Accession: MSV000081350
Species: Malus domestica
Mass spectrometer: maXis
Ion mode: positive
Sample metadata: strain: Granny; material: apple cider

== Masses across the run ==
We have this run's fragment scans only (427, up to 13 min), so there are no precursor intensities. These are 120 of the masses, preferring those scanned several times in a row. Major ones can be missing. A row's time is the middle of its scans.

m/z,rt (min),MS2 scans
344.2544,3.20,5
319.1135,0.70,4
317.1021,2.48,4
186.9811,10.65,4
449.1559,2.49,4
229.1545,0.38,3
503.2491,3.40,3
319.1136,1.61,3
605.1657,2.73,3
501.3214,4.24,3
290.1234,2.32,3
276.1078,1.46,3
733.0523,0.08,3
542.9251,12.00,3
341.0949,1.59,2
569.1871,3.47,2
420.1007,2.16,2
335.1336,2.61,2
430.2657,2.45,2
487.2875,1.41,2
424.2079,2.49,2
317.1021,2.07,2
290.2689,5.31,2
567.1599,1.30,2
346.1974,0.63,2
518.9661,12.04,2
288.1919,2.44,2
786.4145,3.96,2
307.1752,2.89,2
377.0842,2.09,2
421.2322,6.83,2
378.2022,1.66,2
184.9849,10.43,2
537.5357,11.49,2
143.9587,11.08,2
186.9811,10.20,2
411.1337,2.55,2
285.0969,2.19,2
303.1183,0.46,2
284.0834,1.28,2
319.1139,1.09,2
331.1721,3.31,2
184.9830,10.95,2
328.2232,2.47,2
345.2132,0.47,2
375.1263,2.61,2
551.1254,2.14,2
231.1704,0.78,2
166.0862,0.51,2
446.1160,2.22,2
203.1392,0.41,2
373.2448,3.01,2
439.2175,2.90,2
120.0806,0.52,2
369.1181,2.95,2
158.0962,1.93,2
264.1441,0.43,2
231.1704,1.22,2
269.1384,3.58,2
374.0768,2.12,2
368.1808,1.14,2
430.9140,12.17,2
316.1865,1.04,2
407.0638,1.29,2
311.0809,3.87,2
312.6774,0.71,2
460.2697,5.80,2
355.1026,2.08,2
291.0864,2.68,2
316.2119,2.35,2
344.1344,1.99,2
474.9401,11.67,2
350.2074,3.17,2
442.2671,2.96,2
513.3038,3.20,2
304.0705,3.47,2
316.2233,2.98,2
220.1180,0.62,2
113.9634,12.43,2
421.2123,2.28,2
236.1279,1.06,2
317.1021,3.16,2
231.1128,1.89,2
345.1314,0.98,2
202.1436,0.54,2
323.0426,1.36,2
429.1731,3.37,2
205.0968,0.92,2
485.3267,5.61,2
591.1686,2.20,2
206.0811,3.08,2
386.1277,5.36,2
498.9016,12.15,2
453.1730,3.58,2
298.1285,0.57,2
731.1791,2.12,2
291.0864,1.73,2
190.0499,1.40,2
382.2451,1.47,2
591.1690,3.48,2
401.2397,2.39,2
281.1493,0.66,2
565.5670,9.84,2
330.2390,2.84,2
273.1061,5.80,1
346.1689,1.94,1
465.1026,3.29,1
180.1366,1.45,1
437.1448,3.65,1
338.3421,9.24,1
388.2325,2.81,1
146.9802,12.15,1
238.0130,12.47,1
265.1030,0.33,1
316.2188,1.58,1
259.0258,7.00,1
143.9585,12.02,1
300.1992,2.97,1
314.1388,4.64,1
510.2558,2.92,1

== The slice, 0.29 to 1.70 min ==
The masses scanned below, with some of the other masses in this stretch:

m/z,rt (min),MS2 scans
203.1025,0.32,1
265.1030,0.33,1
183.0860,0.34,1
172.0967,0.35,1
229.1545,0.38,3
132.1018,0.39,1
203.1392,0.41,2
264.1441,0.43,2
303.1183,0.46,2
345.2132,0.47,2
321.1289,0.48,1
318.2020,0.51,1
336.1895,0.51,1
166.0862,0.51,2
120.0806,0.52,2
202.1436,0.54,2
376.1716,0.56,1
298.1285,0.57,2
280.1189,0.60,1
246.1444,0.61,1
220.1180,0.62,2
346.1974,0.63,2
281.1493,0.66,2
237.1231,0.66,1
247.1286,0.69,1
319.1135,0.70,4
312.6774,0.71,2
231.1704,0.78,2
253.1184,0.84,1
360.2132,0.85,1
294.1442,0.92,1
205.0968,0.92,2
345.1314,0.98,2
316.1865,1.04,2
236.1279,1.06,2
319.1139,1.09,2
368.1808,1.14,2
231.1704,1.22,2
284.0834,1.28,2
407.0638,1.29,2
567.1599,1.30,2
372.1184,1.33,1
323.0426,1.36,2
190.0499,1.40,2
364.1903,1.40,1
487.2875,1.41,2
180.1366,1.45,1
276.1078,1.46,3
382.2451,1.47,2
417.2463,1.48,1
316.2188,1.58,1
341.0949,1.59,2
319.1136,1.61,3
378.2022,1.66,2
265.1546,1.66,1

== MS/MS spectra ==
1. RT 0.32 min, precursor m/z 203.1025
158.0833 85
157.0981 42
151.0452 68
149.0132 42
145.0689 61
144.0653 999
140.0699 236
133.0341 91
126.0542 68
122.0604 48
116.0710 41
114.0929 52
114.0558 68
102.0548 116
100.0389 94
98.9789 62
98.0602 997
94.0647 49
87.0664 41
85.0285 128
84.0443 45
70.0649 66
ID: The ion is C8H15N2O4+.
Fragment ions:
- m/z 70.0649 C4H8N+
- m/z 84.0443 C4H6NO+
- m/z 85.0285 C4H5O2+
- m/z 94.0647 C6H8N+
- m/z 98.0602 C5H8NO+
- m/z 100.0389 C4H6NO2+
- m/z 102.0548 C4H8NO2+
- m/z 114.0558 C5H8NO2+ (C3H7NO2 lost)
- m/z 116.0710 C5H10NO2+ (C3H5NO2 lost)
- m/z 122.0604 C7H8NO+
- m/z 126.0542 C6H8NO2+ (C2H7NO2 lost)
- m/z 140.0699 C7H10NO2+ (CH5NO2 lost)
- m/z 144.0653 C6H10NO3+ (C2H5NO lost)

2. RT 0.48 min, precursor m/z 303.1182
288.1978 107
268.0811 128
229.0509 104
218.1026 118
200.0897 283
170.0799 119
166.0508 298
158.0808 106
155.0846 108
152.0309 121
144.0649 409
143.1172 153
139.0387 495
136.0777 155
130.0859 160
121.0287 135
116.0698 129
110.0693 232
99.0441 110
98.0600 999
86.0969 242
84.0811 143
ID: Tentative composition C12H19N2O7+. This ion alone may not settle the call.
Fragment ions:
- m/z 84.0811 C5H10N+
- m/z 86.0969 C5H12N+
- m/z 98.0600 C5H8NO+
- m/z 99.0441 C5H7O2+
- m/z 116.0698 C5H10NO2+
- m/z 121.0287 C7H5O2+
- m/z 130.0859 C6H12NO2+
- m/z 139.0387 C7H7O3+
- m/z 143.1172 C7H15N2O+
- m/z 144.0649 C6H10NO3+
- m/z 158.0808 C7H12NO3+
- m/z 218.1026 C9H16NO5+ (C3H3NO2 lost)
- m/z 268.0811 C12H14NO6+ (H2O + NH3 lost)

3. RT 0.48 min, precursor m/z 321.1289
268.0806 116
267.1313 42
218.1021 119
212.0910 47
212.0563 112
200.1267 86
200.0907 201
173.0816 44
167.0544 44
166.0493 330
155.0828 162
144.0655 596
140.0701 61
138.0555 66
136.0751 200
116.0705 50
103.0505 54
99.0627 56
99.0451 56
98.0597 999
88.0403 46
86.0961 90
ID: C12H21N2O8+; most likely C12H20N2O8 as [M+H]+. No structure assigned.
Fragment ions:
- m/z 86.0961 C5H12N+
- m/z 98.0597 C5H8NO+
- m/z 103.0505 C3H7N2O2+
- m/z 116.0705 C5H10NO2+
- m/z 136.0751 C8H10NO+
- m/z 138.0555 C7H8NO2+
- m/z 140.0701 C7H10NO2+
- m/z 144.0655 C6H10NO3+
- m/z 166.0493 C8H8NO3+
- m/z 173.0816 C8H13O4+
- m/z 200.0907 C9H14NO4+
- m/z 212.0910 C10H14NO4+
- m/z 218.1021 C9H16NO5+
- m/z 268.0806 C12H14NO6+ (2 H2O + NH3 lost)

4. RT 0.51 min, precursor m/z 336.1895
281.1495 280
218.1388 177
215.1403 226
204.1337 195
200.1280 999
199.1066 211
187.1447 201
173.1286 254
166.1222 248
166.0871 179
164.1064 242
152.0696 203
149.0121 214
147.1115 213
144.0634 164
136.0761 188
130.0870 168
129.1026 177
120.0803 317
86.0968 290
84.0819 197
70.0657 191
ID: By mass alone: 173.1286 C8H17N2O2+, 166.1222 C10H16NO+, 136.0761 C8H10NO+, 129.1026 C6H13N2O+, 120.0803 C8H10N+, 86.0968 C5H12N+. Formula: undetermined. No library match.

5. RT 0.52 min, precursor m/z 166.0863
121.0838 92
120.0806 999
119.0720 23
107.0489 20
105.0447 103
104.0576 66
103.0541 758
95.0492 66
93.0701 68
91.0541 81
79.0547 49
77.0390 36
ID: Putatively Phenylalanine (C9H11NO2, [M+H]+): NC(Cc1ccccc1)C(=O)O.
Fragment ions:
- m/z 79.0547 C6H7+ (piece *c1ccccc1)
- m/z 91.0541 C7H7+ benzyl/tropylium
- m/z 93.0701 C7H9+ (piece *Cc1ccccc1)
- m/z 95.0492 C6H7O+ (C3H5NO lost)
- m/z 103.0541 C8H7+ (CH5NO2 lost)
- m/z 120.0806 C8H10N+ phenylalanine immonium

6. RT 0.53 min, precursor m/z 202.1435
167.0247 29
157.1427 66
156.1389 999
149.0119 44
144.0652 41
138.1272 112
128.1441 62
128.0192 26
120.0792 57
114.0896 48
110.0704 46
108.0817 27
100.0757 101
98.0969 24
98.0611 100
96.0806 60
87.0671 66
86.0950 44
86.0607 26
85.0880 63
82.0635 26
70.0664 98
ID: C10H20NO3+; most likely C10H19NO3 as [M+H]+. No structure assigned.
Chance of each structure for C10H19NO3 [M+H]+:
- CC(=O)C(C)NC(CC(C)C)C(=O)O (in silico): 8%
- CCC(C)C(NC(C)C(C)=O)C(=O)O (in silico): 7%
- other: 85%
Fragment ions:
- m/z 96.0806 C6H10N+
- m/z 100.0757 C5H10NO+
- m/z 128.1441 C8H18N+ (C2H2O3 lost)
- m/z 138.1272 C9H16N+ (CH2O2 + H2O lost)
- m/z 144.0652 C6H10NO3+ (C4H10 lost)
- m/z 156.1389 C9H18NO+ (CH2O2 lost)

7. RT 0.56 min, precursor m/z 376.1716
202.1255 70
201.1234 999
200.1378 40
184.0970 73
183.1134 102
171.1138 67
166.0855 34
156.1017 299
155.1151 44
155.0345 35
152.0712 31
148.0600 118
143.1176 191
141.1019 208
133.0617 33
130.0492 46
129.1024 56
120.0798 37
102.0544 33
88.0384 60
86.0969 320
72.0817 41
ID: C15H26N3O8+; most likely C15H25N3O8 as [M+H]+. No structure assigned.
Chance of each structure for C15H25N3O8 [M+H]+:
- Asp-Ile-Glu, CCC(C)C(NC(=O)C(N)CC(=O)O)C(=O)NC(CCC(=O)O)C(=O)O: 15%
- Asp-Leu-Glu, CC(C)CC(NC(=O)C(N)CC(=O)O)C(=O)NC(CCC(=O)O)C(=O)O: 4%
- other: 81%
Fragment ions:
- m/z 86.0969 C5H12N+
- m/z 88.0384 C3H6NO2+
- m/z 129.1024 C6H13N2O+
- m/z 130.0492 C5H8NO3+
- m/z 141.1019 C7H13N2O+
- m/z 143.1176 C7H15N2O+
- m/z 148.0600 C5H10NO4+
- m/z 156.1017 C8H14NO2+
- m/z 183.1134 C9H15N2O2+
- m/z 184.0970 C9H14NO3+
- m/z 201.1234 C9H17N2O3+

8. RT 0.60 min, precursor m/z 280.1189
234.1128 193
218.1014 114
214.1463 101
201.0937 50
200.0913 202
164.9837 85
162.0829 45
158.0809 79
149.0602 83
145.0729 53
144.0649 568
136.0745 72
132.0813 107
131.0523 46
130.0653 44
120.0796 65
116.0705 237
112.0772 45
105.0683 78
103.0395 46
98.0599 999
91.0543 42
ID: C14H18NO5+; most likely C14H17NO5 as [M+H]+. No structure assigned.
Fragment ions:
- m/z 91.0543 C7H7+
- m/z 98.0599 C5H8NO+
- m/z 103.0395 C4H7O3+
- m/z 116.0705 C5H10NO2+
- m/z 130.0653 C9H8N+
- m/z 132.0813 C9H10N+
- m/z 144.0649 C6H10NO3+
- m/z 149.0602 C9H9O2+
- m/z 158.0809 C7H12NO3+
- m/z 200.0913 C9H14NO4+ (C5H4O lost)
- m/z 234.1128 C13H16NO3+ (CH2O2 lost)

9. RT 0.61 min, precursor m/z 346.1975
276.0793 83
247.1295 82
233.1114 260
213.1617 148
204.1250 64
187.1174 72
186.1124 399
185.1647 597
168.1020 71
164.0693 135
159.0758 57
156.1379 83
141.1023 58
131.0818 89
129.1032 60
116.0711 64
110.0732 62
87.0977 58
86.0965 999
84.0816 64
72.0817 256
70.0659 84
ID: [M+H]+ of C15H27N3O6; a weak lead is Leu-Asp-Val, CC(C)CC(N)C(=O)NC(CC(=O)O)C(=O)NC(C(=O)O)C(C)C or something close to it.
Fragment ions:
- m/z 70.0659 C4H8N+
- m/z 72.0817 C4H10N+
- m/z 84.0816 C5H10N+
- m/z 86.0965 C5H12N+
- m/z 116.0711 C5H10NO2+
- m/z 131.0818 C5H11N2O2+
- m/z 141.1023 C7H13N2O+
- m/z 156.1379 C9H18NO+
- m/z 159.0758 C6H11N2O3+
- m/z 168.1020 C9H14NO2+
- m/z 185.1647 C10H21N2O+
- m/z 186.1124 C9H16NO3+
- m/z 247.1295 C10H19N2O5+ (C5H9NO lost)

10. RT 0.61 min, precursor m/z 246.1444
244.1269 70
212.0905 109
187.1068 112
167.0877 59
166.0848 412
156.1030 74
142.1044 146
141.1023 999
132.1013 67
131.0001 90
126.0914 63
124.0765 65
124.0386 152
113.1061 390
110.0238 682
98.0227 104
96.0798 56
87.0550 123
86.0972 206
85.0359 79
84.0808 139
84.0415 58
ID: By mass alone: 141.1023 C7H13N2O+, 126.0914 C7H12NO+, 87.0550 C3H7N2O+, 84.0808 C5H10N+. Formula: undetermined. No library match.

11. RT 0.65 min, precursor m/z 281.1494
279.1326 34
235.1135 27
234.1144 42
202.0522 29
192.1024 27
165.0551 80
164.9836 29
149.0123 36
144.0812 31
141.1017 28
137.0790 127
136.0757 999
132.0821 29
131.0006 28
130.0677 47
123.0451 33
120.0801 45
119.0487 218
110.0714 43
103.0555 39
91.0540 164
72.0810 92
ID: C14H21N2O4+; most likely C14H20N2O4 as [M+H]+. No structure assigned.
Chance of each structure for C14H20N2O4 [M+H]+:
- CCCC(N)C(=O)NC(Cc1ccc(O)cc1)C(=O)O: 11%
- Tyrosyl-Valine, CC(C)C(NC(=O)C(N)Cc1ccc(O)cc1)C(=O)O: 5%
- CCC(CN)C(=O)NC(Cc1ccc(O)cc1)C(=O)O: 3%
- other: 81%
Fragment ions:
- m/z 72.0810 C4H10N+
- m/z 91.0540 C7H7+
- m/z 119.0487 C8H7O+
- m/z 120.0801 C8H10N+
- m/z 136.0757 C8H10NO+
- m/z 165.0551 C9H9O3+

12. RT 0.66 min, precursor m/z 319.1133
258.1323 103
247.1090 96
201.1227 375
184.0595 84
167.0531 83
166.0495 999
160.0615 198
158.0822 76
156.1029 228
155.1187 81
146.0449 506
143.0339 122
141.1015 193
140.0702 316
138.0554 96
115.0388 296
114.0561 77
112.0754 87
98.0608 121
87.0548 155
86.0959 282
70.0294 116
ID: C12H19N2O8+; most likely C12H18N2O8 as [M+H]+. No structure assigned.
Fragment ions:
- m/z 70.0294 C3H4NO+
- m/z 86.0959 C5H12N+
- m/z 87.0548 C3H7N2O+
- m/z 98.0608 C5H8NO+
- m/z 112.0754 C6H10NO+
- m/z 115.0388 C5H7O3+
- m/z 138.0554 C7H8NO2+
- m/z 140.0702 C7H10NO2+
- m/z 141.1015 C7H13N2O+
- m/z 143.0339 C6H7O4+
- m/z 146.0449 C5H8NO4+
- m/z 155.1187 C8H15N2O+
- m/z 166.0495 C8H8NO3+
- m/z 184.0595 C8H10NO4+
- m/z 201.1227 C9H17N2O3+

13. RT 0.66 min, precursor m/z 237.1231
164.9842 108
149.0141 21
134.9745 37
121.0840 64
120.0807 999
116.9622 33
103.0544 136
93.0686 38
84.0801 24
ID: By mass alone: 120.0807 C8H10N+, 103.0544 C8H7+. Candidate ion formulas, none certain: C12H17N2O3+ 0.16. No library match.

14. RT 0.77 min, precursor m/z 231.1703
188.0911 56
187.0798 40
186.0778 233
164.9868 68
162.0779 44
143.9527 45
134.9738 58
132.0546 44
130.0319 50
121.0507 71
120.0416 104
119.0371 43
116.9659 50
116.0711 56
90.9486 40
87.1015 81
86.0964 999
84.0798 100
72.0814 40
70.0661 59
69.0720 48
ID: C11H23N2O3+; most likely C11H22N2O3 as [M+H]+. No structure assigned. Class: Carboxylic acids and derivatives.
Chance of each structure for C11H22N2O3 [M+H]+:
- Leucylvaline, CC(C)CC(N)C(=O)NC(C(=O)O)C(C)C: 13%
- other: 87%
Fragment ions:
- m/z 72.0814 C4H10N+
- m/z 84.0798 C5H10N+
- m/z 86.0964 C5H12N+
- m/z 116.0711 C5H10NO2+

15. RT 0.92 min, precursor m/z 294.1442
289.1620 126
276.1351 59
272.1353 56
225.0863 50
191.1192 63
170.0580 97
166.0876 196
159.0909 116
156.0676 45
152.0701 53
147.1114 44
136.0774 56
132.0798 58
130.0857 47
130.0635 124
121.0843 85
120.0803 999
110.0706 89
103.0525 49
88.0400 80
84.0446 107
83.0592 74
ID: C14H20N3O4+; most likely C14H19N3O4 as [M+H]+. No structure assigned.
Fragment ions:
- m/z 84.0446 C4H6NO+
- m/z 88.0400 C3H6NO2+
- m/z 110.0706 C5H8N3+
- m/z 120.0803 C8H10N+
- m/z 130.0857 C6H12NO2+
- m/z 132.0798 C9H10N+
- m/z 152.0701 C8H10NO2+
- m/z 159.0909 C10H11N2+
- m/z 225.0863 C10H13N2O4+ (C4H7N lost)

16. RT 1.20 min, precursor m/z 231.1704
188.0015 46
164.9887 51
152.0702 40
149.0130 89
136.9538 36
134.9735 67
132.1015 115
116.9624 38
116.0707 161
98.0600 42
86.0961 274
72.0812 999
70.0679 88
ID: C11H23N2O3+; most likely C11H22N2O3 as [M+H]+. No structure assigned.
Fragment ions:
- m/z 72.0812 C4H10N+
- m/z 86.0961 C5H12N+
- m/z 98.0600 C5H8NO+
- m/z 116.0707 C5H10NO2+
- m/z 132.1015 C6H14NO2+ (C5H9NO lost)

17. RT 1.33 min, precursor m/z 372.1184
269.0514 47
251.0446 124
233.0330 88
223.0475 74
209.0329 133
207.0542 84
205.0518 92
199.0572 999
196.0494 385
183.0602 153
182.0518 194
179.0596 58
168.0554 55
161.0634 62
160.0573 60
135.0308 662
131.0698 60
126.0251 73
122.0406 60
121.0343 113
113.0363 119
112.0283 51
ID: By mass alone: 168.0554 C10H6N3+, 131.0698 C6H11O3+. Formula: undetermined. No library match.

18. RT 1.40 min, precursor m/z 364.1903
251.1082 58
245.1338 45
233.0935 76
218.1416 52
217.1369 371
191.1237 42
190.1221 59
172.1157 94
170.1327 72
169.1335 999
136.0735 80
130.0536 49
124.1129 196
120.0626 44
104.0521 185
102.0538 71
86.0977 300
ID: C15H30N3O5S+; most likely C15H29N3O5S as [M+H]+. No structure assigned.
Chance of each structure for C15H29N3O5S [M+H]+:
- Leu-Met-Thr, CSCCC(NC(=O)C(N)CC(C)C)C(=O)NC(C(=O)O)C(C)O: 6%
- Ile-Met-Thr, CCC(C)C(N)C(=O)NC(CCSC)C(=O)NC(C(=O)O)C(C)O: 4%
- other: 90%
Fragment ions:
- m/z 104.0521 C4H10NS+
- m/z 124.1129 C8H14N+
- m/z 169.1335 C9H17N2O+
- m/z 172.1157 C9H18NS+
- m/z 190.1221 C12H16NO+
- m/z 217.1369 C10H21N2OS+

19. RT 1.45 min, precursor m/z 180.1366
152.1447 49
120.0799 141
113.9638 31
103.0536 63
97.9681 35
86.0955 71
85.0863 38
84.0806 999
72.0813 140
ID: By mass alone: 84.0806 C5H10N+. Formula: undetermined. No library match.

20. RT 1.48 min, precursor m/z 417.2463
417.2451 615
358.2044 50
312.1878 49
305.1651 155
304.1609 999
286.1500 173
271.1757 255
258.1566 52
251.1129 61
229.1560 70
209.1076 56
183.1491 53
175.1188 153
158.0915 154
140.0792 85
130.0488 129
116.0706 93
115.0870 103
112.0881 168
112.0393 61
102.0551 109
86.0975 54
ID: Tentative composition C17H33N6O6+.
Fragment ions:
- m/z 102.0551 C4H8NO2+
- m/z 112.0393 C5H6NO2+
- m/z 115.0870 C5H11N2O+
- m/z 116.0706 C5H10NO2+
- m/z 158.0915 C6H12N3O2+
- m/z 175.1188 C6H15N4O2+
- m/z 183.1491 C10H19N2O+
- m/z 209.1076 C14H13N2+
- m/z 258.1566 C10H20N5O3+
- m/z 271.1757 C12H23N4O3+
- m/z 286.1500 C11H20N5O4+
- m/z 304.1609 C11H22N5O5+
- m/z 312.1878 C10H26N5O6+
- m/z 417.2451 C17H33N6O6+ (precursor)

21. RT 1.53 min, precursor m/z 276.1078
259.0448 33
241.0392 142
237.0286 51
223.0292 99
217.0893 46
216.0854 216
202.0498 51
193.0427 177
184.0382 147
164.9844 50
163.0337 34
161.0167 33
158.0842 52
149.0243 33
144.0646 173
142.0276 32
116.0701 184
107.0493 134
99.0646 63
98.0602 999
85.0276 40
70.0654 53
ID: C11H18NO7+; most likely C11H17NO7 as [M+H]+. No structure assigned. A better scan would help confirm this.
Fragment ions:
- m/z 70.0654 C4H8N+
- m/z 85.0276 C4H5O2+
- m/z 98.0602 C5H8NO+
- m/z 107.0493 C7H7O+
- m/z 116.0701 C5H10NO2+
- m/z 144.0646 C6H10NO3+

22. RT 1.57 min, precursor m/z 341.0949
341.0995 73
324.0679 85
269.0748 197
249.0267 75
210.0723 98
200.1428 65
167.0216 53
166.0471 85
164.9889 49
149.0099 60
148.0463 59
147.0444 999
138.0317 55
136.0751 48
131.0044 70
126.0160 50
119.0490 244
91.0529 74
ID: C12H18N2NaO8+; most likely C12H18N2O8 as [M+Na]+. No structure assigned. This ion alone may not settle the call.
Fragment ions:
- m/z 119.0490 C8H7O+
- m/z 126.0160 C3H5NNaO3+
- m/z 136.0751 C8H10NO+
- m/z 147.0444 C9H7O2+
- m/z 166.0471 C6H9NNaO3+
- m/z 269.0748 C9H14N2NaO6+ (C3H4O2 lost)
- m/z 324.0679 C12H15NNaO8+ (NH3 lost)

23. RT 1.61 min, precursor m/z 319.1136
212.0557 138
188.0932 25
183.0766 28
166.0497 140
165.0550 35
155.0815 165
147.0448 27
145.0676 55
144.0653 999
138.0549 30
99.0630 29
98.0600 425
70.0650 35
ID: Comes out with scan 22, and together they fit one molecule, C12H18N2O8, as [M+Na]+ there and [M+H]+ here. That would make the ion C12H19N2O8+.
Fragment ions:
- m/z 98.0600 C5H8NO+
- m/z 144.0653 C6H10NO3+
- m/z 155.0815 C7H11N2O2+
- m/z 166.0497 C8H8NO3+
- m/z 212.0557 C9H10NO5+

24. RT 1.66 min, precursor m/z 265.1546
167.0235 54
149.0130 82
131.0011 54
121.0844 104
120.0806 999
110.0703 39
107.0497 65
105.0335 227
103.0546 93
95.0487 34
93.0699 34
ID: C14H21N2O3+; most likely C14H20N2O3 as [M+H]+. No structure assigned.
Fragment ions:
- m/z 103.0546 C8H7+
- m/z 105.0335 C7H5O+
- m/z 107.0497 C7H7O+
- m/z 120.0806 C8H10N+

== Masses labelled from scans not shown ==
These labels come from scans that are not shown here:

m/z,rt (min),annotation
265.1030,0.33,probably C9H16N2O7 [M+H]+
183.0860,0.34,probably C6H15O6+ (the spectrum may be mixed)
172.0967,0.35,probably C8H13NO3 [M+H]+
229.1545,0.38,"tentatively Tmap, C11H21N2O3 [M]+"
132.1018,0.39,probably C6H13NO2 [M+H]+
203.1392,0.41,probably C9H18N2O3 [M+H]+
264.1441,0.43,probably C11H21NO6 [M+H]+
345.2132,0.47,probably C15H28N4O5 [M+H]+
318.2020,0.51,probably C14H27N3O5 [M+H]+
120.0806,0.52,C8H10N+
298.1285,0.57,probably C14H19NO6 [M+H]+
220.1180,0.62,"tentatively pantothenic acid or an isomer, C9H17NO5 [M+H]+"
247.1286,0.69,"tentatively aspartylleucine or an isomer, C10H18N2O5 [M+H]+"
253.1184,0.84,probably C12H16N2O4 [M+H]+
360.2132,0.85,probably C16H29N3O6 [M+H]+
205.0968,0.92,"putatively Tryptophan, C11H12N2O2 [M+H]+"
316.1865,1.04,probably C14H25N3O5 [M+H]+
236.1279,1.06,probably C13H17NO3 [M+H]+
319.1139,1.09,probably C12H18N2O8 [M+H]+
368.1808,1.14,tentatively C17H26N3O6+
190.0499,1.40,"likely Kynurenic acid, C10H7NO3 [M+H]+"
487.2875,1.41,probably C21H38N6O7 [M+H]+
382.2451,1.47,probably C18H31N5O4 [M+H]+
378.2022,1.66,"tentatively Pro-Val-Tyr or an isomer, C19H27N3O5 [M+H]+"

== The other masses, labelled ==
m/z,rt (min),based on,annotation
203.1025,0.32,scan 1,C8H15N2O4+
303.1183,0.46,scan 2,tentatively C12H19N2O7+
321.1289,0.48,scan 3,probably C12H20N2O8 [M+H]+
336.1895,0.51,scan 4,unknown
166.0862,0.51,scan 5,"putatively Phenylalanine, C9H11NO2 [M+H]+"
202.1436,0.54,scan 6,probably C10H19NO3 [M+H]+
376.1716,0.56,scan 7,probably C15H25N3O8 [M+H]+
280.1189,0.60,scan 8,probably C14H17NO5 [M+H]+
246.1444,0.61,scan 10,unknown
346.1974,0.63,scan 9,"tentatively Leu-Asp-Val or an isomer, C15H27N3O6 [M+H]+"
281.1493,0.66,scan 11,probably C14H20N2O4 [M+H]+
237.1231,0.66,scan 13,unknown
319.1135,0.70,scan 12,probably C12H18N2O8 [M+H]+
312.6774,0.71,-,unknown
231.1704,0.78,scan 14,probably C11H22N2O3 [M+H]+
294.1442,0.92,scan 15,probably C14H19N3O4 [M+H]+
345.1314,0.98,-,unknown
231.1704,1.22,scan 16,probably C11H22N2O3 [M+H]+
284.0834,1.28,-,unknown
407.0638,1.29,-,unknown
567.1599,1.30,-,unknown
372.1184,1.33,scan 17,unknown
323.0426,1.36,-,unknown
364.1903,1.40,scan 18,probably C15H29N3O5S [M+H]+
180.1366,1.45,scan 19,unknown
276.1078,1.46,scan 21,probably C11H17NO7 [M+H]+
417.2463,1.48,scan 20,tentatively C17H33N6O6+
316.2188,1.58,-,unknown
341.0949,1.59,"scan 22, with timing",probably [M+Na]+ of the molecule that gives 319.1136 (C12H18N2O8)
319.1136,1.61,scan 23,probably C12H18N2O8 [M+H]+
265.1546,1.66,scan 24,probably C14H20N2O3 [M+H]+

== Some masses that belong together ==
- At 1.61 min, 2 masses probably come from one molecule, C12H18N2O8: 319.1136 [M+H]+ and 341.0949 [M+Na]+.